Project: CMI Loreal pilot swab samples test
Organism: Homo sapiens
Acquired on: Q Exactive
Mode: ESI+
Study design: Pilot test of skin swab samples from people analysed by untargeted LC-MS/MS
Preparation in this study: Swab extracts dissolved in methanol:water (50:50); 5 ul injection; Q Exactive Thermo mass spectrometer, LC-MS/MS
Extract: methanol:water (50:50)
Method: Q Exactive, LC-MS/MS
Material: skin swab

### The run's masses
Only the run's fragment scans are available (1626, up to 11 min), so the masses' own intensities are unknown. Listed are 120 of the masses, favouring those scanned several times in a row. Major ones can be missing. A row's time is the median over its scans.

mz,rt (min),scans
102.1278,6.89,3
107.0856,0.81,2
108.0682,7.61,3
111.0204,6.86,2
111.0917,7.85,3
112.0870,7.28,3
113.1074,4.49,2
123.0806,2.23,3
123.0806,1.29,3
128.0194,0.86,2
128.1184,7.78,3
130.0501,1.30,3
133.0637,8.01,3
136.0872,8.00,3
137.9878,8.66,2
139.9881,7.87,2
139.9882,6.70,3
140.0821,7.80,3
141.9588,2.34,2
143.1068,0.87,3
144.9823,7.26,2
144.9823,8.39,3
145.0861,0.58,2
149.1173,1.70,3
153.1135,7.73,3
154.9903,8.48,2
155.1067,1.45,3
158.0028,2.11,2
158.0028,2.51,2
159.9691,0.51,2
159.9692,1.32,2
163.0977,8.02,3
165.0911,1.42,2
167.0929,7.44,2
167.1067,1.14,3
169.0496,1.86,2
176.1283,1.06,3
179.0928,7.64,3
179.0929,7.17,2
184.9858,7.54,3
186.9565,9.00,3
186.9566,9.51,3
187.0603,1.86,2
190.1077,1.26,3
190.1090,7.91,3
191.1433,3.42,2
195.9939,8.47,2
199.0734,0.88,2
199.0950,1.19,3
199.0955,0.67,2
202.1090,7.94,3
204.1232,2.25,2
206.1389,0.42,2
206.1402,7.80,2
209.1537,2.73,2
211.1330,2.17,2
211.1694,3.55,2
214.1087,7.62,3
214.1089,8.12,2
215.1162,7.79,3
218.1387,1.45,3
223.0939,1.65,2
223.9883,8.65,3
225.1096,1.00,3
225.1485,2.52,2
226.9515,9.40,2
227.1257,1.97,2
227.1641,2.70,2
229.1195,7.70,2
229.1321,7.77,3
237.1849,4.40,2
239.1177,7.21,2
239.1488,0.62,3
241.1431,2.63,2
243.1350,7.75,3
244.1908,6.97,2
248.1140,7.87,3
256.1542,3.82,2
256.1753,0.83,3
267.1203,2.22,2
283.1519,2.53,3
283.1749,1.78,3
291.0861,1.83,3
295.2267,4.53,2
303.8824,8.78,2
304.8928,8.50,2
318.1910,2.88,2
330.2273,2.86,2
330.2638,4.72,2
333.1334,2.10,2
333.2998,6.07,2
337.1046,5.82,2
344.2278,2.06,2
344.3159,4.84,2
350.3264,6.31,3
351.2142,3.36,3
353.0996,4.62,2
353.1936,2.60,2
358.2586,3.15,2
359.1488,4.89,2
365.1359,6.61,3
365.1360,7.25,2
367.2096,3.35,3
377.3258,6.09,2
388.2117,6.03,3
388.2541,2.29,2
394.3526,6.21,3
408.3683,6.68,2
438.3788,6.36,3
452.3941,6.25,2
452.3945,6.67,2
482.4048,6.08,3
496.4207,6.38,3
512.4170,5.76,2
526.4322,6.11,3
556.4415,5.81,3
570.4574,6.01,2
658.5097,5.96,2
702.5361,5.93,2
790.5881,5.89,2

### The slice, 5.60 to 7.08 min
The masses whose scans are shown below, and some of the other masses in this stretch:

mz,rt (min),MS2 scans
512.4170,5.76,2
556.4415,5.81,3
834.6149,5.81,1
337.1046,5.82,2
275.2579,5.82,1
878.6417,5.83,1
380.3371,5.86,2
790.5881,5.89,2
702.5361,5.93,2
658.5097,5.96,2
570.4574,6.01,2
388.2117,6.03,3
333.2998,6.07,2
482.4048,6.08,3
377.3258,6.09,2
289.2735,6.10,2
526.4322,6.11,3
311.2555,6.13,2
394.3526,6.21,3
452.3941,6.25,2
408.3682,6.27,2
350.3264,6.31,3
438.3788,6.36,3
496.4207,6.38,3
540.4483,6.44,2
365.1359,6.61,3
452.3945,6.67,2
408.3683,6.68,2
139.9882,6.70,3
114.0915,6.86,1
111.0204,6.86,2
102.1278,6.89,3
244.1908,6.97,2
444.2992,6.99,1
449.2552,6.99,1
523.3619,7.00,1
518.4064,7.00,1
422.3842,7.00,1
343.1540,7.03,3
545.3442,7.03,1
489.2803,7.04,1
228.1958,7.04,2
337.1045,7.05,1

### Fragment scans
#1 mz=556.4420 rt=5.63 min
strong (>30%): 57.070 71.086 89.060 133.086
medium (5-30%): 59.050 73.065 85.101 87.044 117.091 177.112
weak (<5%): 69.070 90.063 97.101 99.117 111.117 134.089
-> [M+NH4]+ of C28H58O9; probably Octaethylene glycol monododecyl ether, CCCCCCCCCCCCOCCOCCOCCOCCOCCOCCOCCOCCO or a near isomer. Estimated probability 0.74.
Fragment ions: 177.112 C8H17O4+; 133.086 C6H13O3+; 117.091 C6H13O2+; 111.117 C8H15+; 99.117 C7H15+; 97.101 C7H13+; 89.060 C4H9O2+; 87.044 C4H7O2+; 85.101 C6H13+; 73.065 C4H9O+; 71.086 C5H11+; 69.070 C5H9+; 59.050 C3H7O+; 57.070 C4H9+

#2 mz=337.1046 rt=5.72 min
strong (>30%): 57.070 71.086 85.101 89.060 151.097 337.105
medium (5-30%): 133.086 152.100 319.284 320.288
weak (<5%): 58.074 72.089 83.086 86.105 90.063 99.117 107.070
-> Composition C18H18NaO5+; not identified further. This ion alone may not settle the call. Estimated probability 0.97.
Fragment ions: 337.105 C18H18NaO5+ (precursor); 85.101 C6H13+; 71.086 C5H11+; 57.070 C4H9+

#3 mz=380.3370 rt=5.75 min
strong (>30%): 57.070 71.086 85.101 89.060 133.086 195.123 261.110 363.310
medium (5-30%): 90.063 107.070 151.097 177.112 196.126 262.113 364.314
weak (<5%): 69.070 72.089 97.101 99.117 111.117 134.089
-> Composition C20H46NO5+; not identified further. Estimated probability 1.00. Likely class: Organooxygen compounds.
Fragment ions: 363.310 C20H43O5+ loss of NH3; 195.123 C8H19O5+ loss of C12H27N; 151.097 C6H15O4+; 107.070 C4H11O3+; 97.101 C7H13+; 85.101 C6H13+; 71.086 C5H11+; 57.070 C4H9+

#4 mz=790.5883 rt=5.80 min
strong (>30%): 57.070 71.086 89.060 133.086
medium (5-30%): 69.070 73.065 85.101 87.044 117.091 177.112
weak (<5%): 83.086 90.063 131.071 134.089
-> C39H84NO14+; most likely C39H80O14 as [M+NH4]+. No structure assigned. Estimated probability 0.90.
Fragment ions: 177.112 C8H17O4+; 133.086 C6H13O3+; 117.091 C6H13O2+; 89.060 C4H9O2+; 87.044 C4H7O2+; 85.101 C6H13+; 73.065 C4H9O+; 71.086 C5H11+; 69.070 C5H9+; 57.070 C4H9+
Ranked candidates for C39H80O14 [M+NH4]+: CCCCCCCCCCCCCOCCOCCOCCOCCOCCOCCOCCOCCOCCOCCOCCOCCOCCO 0.26; CC(C)CCCCCCCCCCOCCOCCOCCOCCOCCOCCOCCOCCOCCOCCOCCOCCOCCO 0.05; none of these 0.69

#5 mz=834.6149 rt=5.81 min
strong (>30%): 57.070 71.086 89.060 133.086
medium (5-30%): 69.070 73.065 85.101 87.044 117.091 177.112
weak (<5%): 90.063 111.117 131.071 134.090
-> C41H88NO15+; most likely C41H84O15 as [M+NH4]+. No structure assigned. Estimated probability 0.83. Likely class: Organooxygen compounds.
Fragment ions: 177.112 C8H17O4+; 133.086 C6H13O3+; 131.071 C6H11O3+; 117.091 C6H13O2+; 89.060 C4H9O2+; 87.044 C4H7O2+; 85.101 C6H13+; 73.065 C4H9O+; 71.086 C5H11+; 69.070 C5H9+; 57.070 C4H9+
Ranked candidates for C41H84O15 [M+NH4]+: CCCCCCCCCCCCCOCCOCCOCCOCCOCCOCCOCCOCCOCCOCCOCCOCCOCCOCCO 0.28; CC(C)CCCCCCCCCCOCCOCCOCCOCCOCCOCCOCCOCCOCCOCCOCCOCCOCCOCCO 0.06; none of these 0.66

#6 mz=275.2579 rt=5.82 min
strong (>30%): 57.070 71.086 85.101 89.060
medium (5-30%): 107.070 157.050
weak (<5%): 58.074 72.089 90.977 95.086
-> [M+H]+ of C16H34O3; probably 2-(2-dodecoxyethoxy)ethanol, CCCCCCCCCCCCOCCOCCO or a near isomer. Estimated probability 0.75. Likely class: Organooxygen compounds.
Fragment ions: 107.070 C4H11O3+ loss of C12H24; 95.086 C7H11+; 85.101 C6H13+ loss of C10H22O3; 71.086 C5H11+; 57.070 C4H9+

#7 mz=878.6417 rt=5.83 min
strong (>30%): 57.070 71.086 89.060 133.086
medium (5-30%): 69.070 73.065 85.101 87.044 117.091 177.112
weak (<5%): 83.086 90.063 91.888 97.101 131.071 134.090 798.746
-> [M+NH4]+ of C43H88O16; a weak lead is CCCCCCCCCCCCCOCCOCCOCCOCCOCCOCCOCCOCCOCCOCCOCCOCCOCCOCCOCCO or something close to it. Estimated probability 0.51. Likely class: Organooxygen compounds.
Fragment ions: 177.112 C8H17O4+; 133.086 C6H13O3+; 131.071 C6H11O3+; 117.091 C6H13O2+; 89.060 C4H9O2+; 87.044 C4H7O2+; 85.101 C6H13+; 73.065 C4H9O+; 71.086 C5H11+; 69.070 C5H9+; 57.070 C4H9+
Ranked candidates for C43H88O16 [M+NH4]+: CCCCCCCCCCCCCOCCOCCOCCOCCOCCOCCOCCOCCOCCOCCOCCOCCOCCOCCOCCO 0.28; CC(C)CCCCCCCCCCOCCOCCOCCOCCOCCOCCOCCOCCOCCOCCOCCOCCOCCOCCOCCO 0.07; none of these 0.65

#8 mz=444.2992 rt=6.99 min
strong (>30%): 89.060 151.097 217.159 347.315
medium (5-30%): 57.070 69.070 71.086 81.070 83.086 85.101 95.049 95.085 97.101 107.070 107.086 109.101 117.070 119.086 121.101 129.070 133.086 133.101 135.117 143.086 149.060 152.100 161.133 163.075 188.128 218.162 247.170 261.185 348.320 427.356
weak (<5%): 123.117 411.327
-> [M+NH4]+ of C20H42O7S; a weak lead is 2-[2-(2-tetradecoxyethoxy)ethoxy]ethyl hydrogen sulfate, CCCCCCCCCCCCCCOCCOCCOCCOS(=O)(=O)O or something close to it. Estimated probability 0.56.
Fragment ions: 347.315 C20H43O4+ loss of H3NO3S; 217.159 C15H21O+; 188.128 C9H18NO3+; 163.075 C10H11O2+; 161.133 C12H17+; 151.097 C6H15O4+; 149.060 C9H9O2+; 143.086 C11H11+; 135.117 C10H15+; 133.101 C10H13+; 133.086 C6H13O3+; 129.070 C10H9+; 123.117 C9H15+; 121.101 C9H13+; 119.086 C9H11+; 117.070 C9H9+; 109.101 C8H13+; 107.086 C8H11+; 107.070 C4H11O3+; 97.101 C7H13+; 95.085 C7H11+; 95.049 C6H7O+; 89.060 C4H9O2+; 85.101 C6H13+; 83.086 C6H11+; 81.070 C6H9+; 71.086 C5H11+; 69.070 C5H9+; 57.070 C4H9+

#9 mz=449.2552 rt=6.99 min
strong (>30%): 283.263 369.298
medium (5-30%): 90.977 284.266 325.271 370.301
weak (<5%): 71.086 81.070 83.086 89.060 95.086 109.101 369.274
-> Comes out with scan 8, and together they fit one molecule, C20H42O7S, as [M+NH4]+ there and [M+Na]+ here. The ion is then C20H42NaO7S+.
Fragment ions: 369.298 C20H42NaO4+ loss of SO3; 325.271 C18H38NaO3+ loss of C2H4O4S; 283.263 C18H35O2+; 95.086 C7H11+; 89.060 C4H9O2+
Ranked candidates for C20H42O7S [M+Na]+: 2-[2-(2-tetradecoxyethoxy)ethoxy]ethyl hydrogen sulfate, CCCCCCCCCCCCCCOCCOCCOCCOS(=O)(=O)O 0.37; none of these 0.63

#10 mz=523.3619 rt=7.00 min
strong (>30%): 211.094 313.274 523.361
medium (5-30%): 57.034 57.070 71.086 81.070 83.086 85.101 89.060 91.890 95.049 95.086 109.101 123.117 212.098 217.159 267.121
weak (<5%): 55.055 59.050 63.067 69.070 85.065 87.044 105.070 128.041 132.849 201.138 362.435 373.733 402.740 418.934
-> Tentative composition C28H52NaO7+.
Fragment ions: 523.361 C28H52NaO7+ (precursor); 313.274 C19H37O3+; 267.121 C12H20NaO5+; 217.159 C15H21O+; 211.094 C9H16NaO4+; 123.117 C9H15+; 109.101 C8H13+; 105.070 C8H9+; 95.086 C7H11+; 95.049 C6H7O+; 87.044 C4H7O2+; 85.101 C6H13+; 83.086 C6H11+; 81.070 C6H9+; 71.086 C5H11+; 69.070 C5H9+; 57.070 C4H9+; 57.034 C3H5O+

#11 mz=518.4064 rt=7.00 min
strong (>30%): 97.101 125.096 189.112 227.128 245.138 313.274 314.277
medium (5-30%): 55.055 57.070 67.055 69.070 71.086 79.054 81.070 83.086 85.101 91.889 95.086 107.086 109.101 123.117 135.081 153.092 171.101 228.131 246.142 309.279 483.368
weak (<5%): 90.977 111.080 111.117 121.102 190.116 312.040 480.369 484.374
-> Tentative composition C28H56NO7+.
Fragment ions: 483.368 C28H51O6+ loss of H2O + NH3; 313.274 C19H37O3+; 309.279 C20H37O2+; 245.138 C12H21O5+; 227.128 C12H19O4+; 189.112 C9H17O4+; 171.101 C9H15O3+; 153.092 C9H13O2+; 135.081 C9H11O+; 125.096 C8H13O+; 123.117 C9H15+; 121.102 C9H13+; 109.101 C8H13+; 107.086 C8H11+; 97.101 C7H13+; 95.086 C7H11+; 85.101 C6H13+; 83.086 C6H11+; 81.070 C6H9+; 79.054 C6H7+; 71.086 C5H11+; 69.070 C5H9+; 67.055 C5H7+; 57.070 C4H9+; 55.055 C4H7+

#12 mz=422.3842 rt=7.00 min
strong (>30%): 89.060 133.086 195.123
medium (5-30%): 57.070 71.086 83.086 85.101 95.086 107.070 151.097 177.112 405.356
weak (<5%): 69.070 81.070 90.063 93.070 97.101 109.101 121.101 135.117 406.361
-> [M+NH4]+ of C23H48O5; a weak lead is 2-[2-[2-(2-pentadecoxyethoxy)ethoxy]ethoxy]ethanol, CCCCCCCCCCCCCCCOCCOCCOCCOCCO or something close to it. Estimated probability 0.53. Likely class: Organooxygen compounds.
Fragment ions: 195.123 C8H19O5+; 151.097 C6H15O4+; 107.070 C4H11O3+; 95.086 C7H11+; 85.101 C6H13+; 83.086 C6H11+; 81.070 C6H9+; 71.086 C5H11+; 57.070 C4H9+

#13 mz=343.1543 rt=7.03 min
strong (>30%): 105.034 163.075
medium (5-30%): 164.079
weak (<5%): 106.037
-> Tentatively Di(propylene glycol) dibenzoate, CC(COCC(C)OC(=O)c1ccccc1)OC(=O)c1ccccc1 (C20H22O5, [M+H]+). Estimated probability 0.61.
Fragment ions: 163.075 C10H11O2+ loss of C10H12O3; 105.034 C7H5O+
Ranked candidates for C20H22O5 [M+H]+: Di(propylene glycol) dibenzoate, CC(COCC(C)OC(=O)c1ccccc1)OC(=O)c1ccccc1 0.61; 2-(2-benzoyloxypropoxy)propyl benzoate, CC(COC(=O)c1ccccc1)OCC(C)OC(=O)c1ccccc1 0.11; 3-(3-benzoyloxypropoxy)propyl benzoate, O=C(OCCCOCCCOC(=O)c1ccccc1)c1ccccc1 0.10; 2-(1-benzoyloxypropan-2-yloxy)propyl benzoate, CC(COC(=O)c1ccccc1)OC(C)COC(=O)c1ccccc1 0.09; none of these 0.09

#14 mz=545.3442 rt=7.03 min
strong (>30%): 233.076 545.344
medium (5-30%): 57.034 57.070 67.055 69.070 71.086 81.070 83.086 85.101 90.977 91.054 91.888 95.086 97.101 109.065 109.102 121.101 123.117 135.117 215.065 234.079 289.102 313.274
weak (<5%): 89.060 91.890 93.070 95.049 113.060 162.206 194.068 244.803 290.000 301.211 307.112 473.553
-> Low-mass fragments fit 135.117 C10H15+, 123.117 C9H15+, 121.101 C9H13+, 109.102 C8H13+, 109.065 C7H9O+, 97.101 C7H13+, 95.086 C7H11+, 91.054 C7H7+, 85.101 C6H13+, 83.086 C6H11+, 81.070 C6H9+, 71.086 C5H11+, 69.070 C5H9+, 67.055 C5H7+, 57.070 C4H9+, 57.034 C3H5O+.

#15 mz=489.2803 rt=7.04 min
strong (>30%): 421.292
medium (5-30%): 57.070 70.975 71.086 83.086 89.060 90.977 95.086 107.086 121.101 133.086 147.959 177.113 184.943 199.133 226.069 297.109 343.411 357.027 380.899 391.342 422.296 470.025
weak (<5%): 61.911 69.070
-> Low-mass fragments fit 133.086 C6H13O3+, 121.101 C9H13+, 107.086 C8H11+, 95.086 C7H11+, 89.060 C4H9O2+, 83.086 C6H11+, 71.086 C5H11+, 57.070 C4H9+.

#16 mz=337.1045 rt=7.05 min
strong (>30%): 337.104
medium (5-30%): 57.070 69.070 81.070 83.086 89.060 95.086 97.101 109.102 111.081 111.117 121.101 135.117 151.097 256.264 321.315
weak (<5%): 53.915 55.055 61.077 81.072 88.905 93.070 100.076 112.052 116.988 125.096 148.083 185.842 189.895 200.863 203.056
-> Tentative composition C18H18NaO5+. Estimated probability 0.69.
Fragment ions: 337.104 C18H18NaO5+ (precursor); 135.117 C10H15+; 125.096 C8H13O+; 121.101 C9H13+; 111.081 C7H11O+; 109.102 C8H13+; 97.101 C7H13+; 95.086 C7H11+; 93.070 C7H9+; 83.086 C6H11+; 81.070 C6H9+; 69.070 C5H9+; 57.070 C4H9+; 55.055 C4H7+

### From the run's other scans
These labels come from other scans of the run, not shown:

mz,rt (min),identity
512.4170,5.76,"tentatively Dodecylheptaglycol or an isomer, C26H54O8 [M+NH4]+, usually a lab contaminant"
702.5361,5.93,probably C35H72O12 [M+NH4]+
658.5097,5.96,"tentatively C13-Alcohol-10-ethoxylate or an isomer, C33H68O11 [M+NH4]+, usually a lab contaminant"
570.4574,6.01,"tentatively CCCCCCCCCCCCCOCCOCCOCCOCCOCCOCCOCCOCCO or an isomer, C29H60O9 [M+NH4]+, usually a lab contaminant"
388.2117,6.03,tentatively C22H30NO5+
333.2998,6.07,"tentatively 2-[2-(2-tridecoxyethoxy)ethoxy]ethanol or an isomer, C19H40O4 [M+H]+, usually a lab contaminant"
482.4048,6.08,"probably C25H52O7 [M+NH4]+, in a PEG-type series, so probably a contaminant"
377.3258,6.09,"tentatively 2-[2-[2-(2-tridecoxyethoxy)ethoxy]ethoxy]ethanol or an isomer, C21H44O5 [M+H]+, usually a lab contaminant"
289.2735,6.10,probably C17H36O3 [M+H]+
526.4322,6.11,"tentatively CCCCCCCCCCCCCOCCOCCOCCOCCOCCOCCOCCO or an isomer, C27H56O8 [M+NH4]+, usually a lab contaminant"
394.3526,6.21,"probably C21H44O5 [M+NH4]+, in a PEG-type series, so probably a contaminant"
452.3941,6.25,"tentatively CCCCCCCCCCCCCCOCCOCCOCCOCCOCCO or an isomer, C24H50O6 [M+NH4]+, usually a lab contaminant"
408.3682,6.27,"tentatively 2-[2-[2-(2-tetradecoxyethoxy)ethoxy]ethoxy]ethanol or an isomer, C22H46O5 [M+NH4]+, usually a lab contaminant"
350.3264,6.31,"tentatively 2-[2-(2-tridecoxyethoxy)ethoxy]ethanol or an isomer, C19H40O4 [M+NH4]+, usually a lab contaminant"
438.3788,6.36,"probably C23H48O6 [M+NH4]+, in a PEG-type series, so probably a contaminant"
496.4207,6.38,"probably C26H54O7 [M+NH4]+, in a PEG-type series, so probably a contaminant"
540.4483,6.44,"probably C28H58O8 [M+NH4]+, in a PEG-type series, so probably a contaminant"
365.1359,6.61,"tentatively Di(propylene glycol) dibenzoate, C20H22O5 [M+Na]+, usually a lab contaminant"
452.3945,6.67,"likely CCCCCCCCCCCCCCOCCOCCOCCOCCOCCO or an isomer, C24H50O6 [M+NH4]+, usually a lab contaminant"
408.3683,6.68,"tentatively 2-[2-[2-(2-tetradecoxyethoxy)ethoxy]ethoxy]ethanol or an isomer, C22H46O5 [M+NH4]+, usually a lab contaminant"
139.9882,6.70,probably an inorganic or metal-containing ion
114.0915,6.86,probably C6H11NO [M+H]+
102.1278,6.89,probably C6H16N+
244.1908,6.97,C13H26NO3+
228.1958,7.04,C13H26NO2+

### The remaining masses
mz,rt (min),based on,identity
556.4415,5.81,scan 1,"likely Octaethylene glycol monododecyl ether or an isomer, C28H58O9 [M+NH4]+, usually a lab contaminant"
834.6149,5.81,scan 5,probably C41H84O15 [M+NH4]+
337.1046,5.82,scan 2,probably C18H18NaO5+
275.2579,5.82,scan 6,"likely 2-(2-dodecoxyethoxy)ethanol or an isomer, C16H34O3 [M+H]+, usually a lab contaminant"
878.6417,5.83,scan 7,"tentatively CCCCCCCCCCCCCOCCOCCOCCOCCOCCOCCOCCOCCOCCOCCOCCOCCOCCOCCOCCO or an isomer, C43H88O16 [M+NH4]+, usually a lab contaminant"
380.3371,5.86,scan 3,"C20H46NO5+, in a PEG-type series, so probably a contaminant"
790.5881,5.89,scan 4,probably C39H80O14 [M+NH4]+
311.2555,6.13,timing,probably [M+Na]+ of the molecule that gives 289.2735 (C17H36O3)
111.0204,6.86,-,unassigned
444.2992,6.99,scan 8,"tentatively 2-[2-(2-tetradecoxyethoxy)ethoxy]ethyl hydrogen sulfate or an isomer, C20H42O7S [M+NH4]+, usually a lab contaminant"
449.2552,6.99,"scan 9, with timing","probably [M+Na]+ of the molecule that gives 444.2992 (C20H42O7S), usually a lab contaminant"
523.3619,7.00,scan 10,tentatively C28H52NaO7+
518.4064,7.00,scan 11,tentatively C28H56NO7+
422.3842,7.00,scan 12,"tentatively 2-[2-[2-(2-pentadecoxyethoxy)ethoxy]ethoxy]ethanol or an isomer, C23H48O5 [M+NH4]+, usually a lab contaminant"
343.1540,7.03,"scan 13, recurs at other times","tentatively Di(propylene glycol) dibenzoate, C20H22O5 [M+H]+, usually a lab contaminant (perhaps background, or a peak's tail)"
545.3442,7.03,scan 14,unassigned
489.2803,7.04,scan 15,unassigned
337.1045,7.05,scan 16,tentatively C18H18NaO5+

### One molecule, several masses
- At 6.10 min, 2 masses probably come from one molecule, C17H36O3: 289.2735 [M+H]+ and 311.2555 [M+Na]+.
- At 6.99 min, 2 masses probably come from one molecule, tentatively 2-[2-(2-tetradecoxyethoxy)ethoxy]ethyl hydrogen sulfate or an isomer (C20H42O7S), usually a lab contaminant: 444.2992 [M+NH4]+ and 449.2552 [M+Na]+.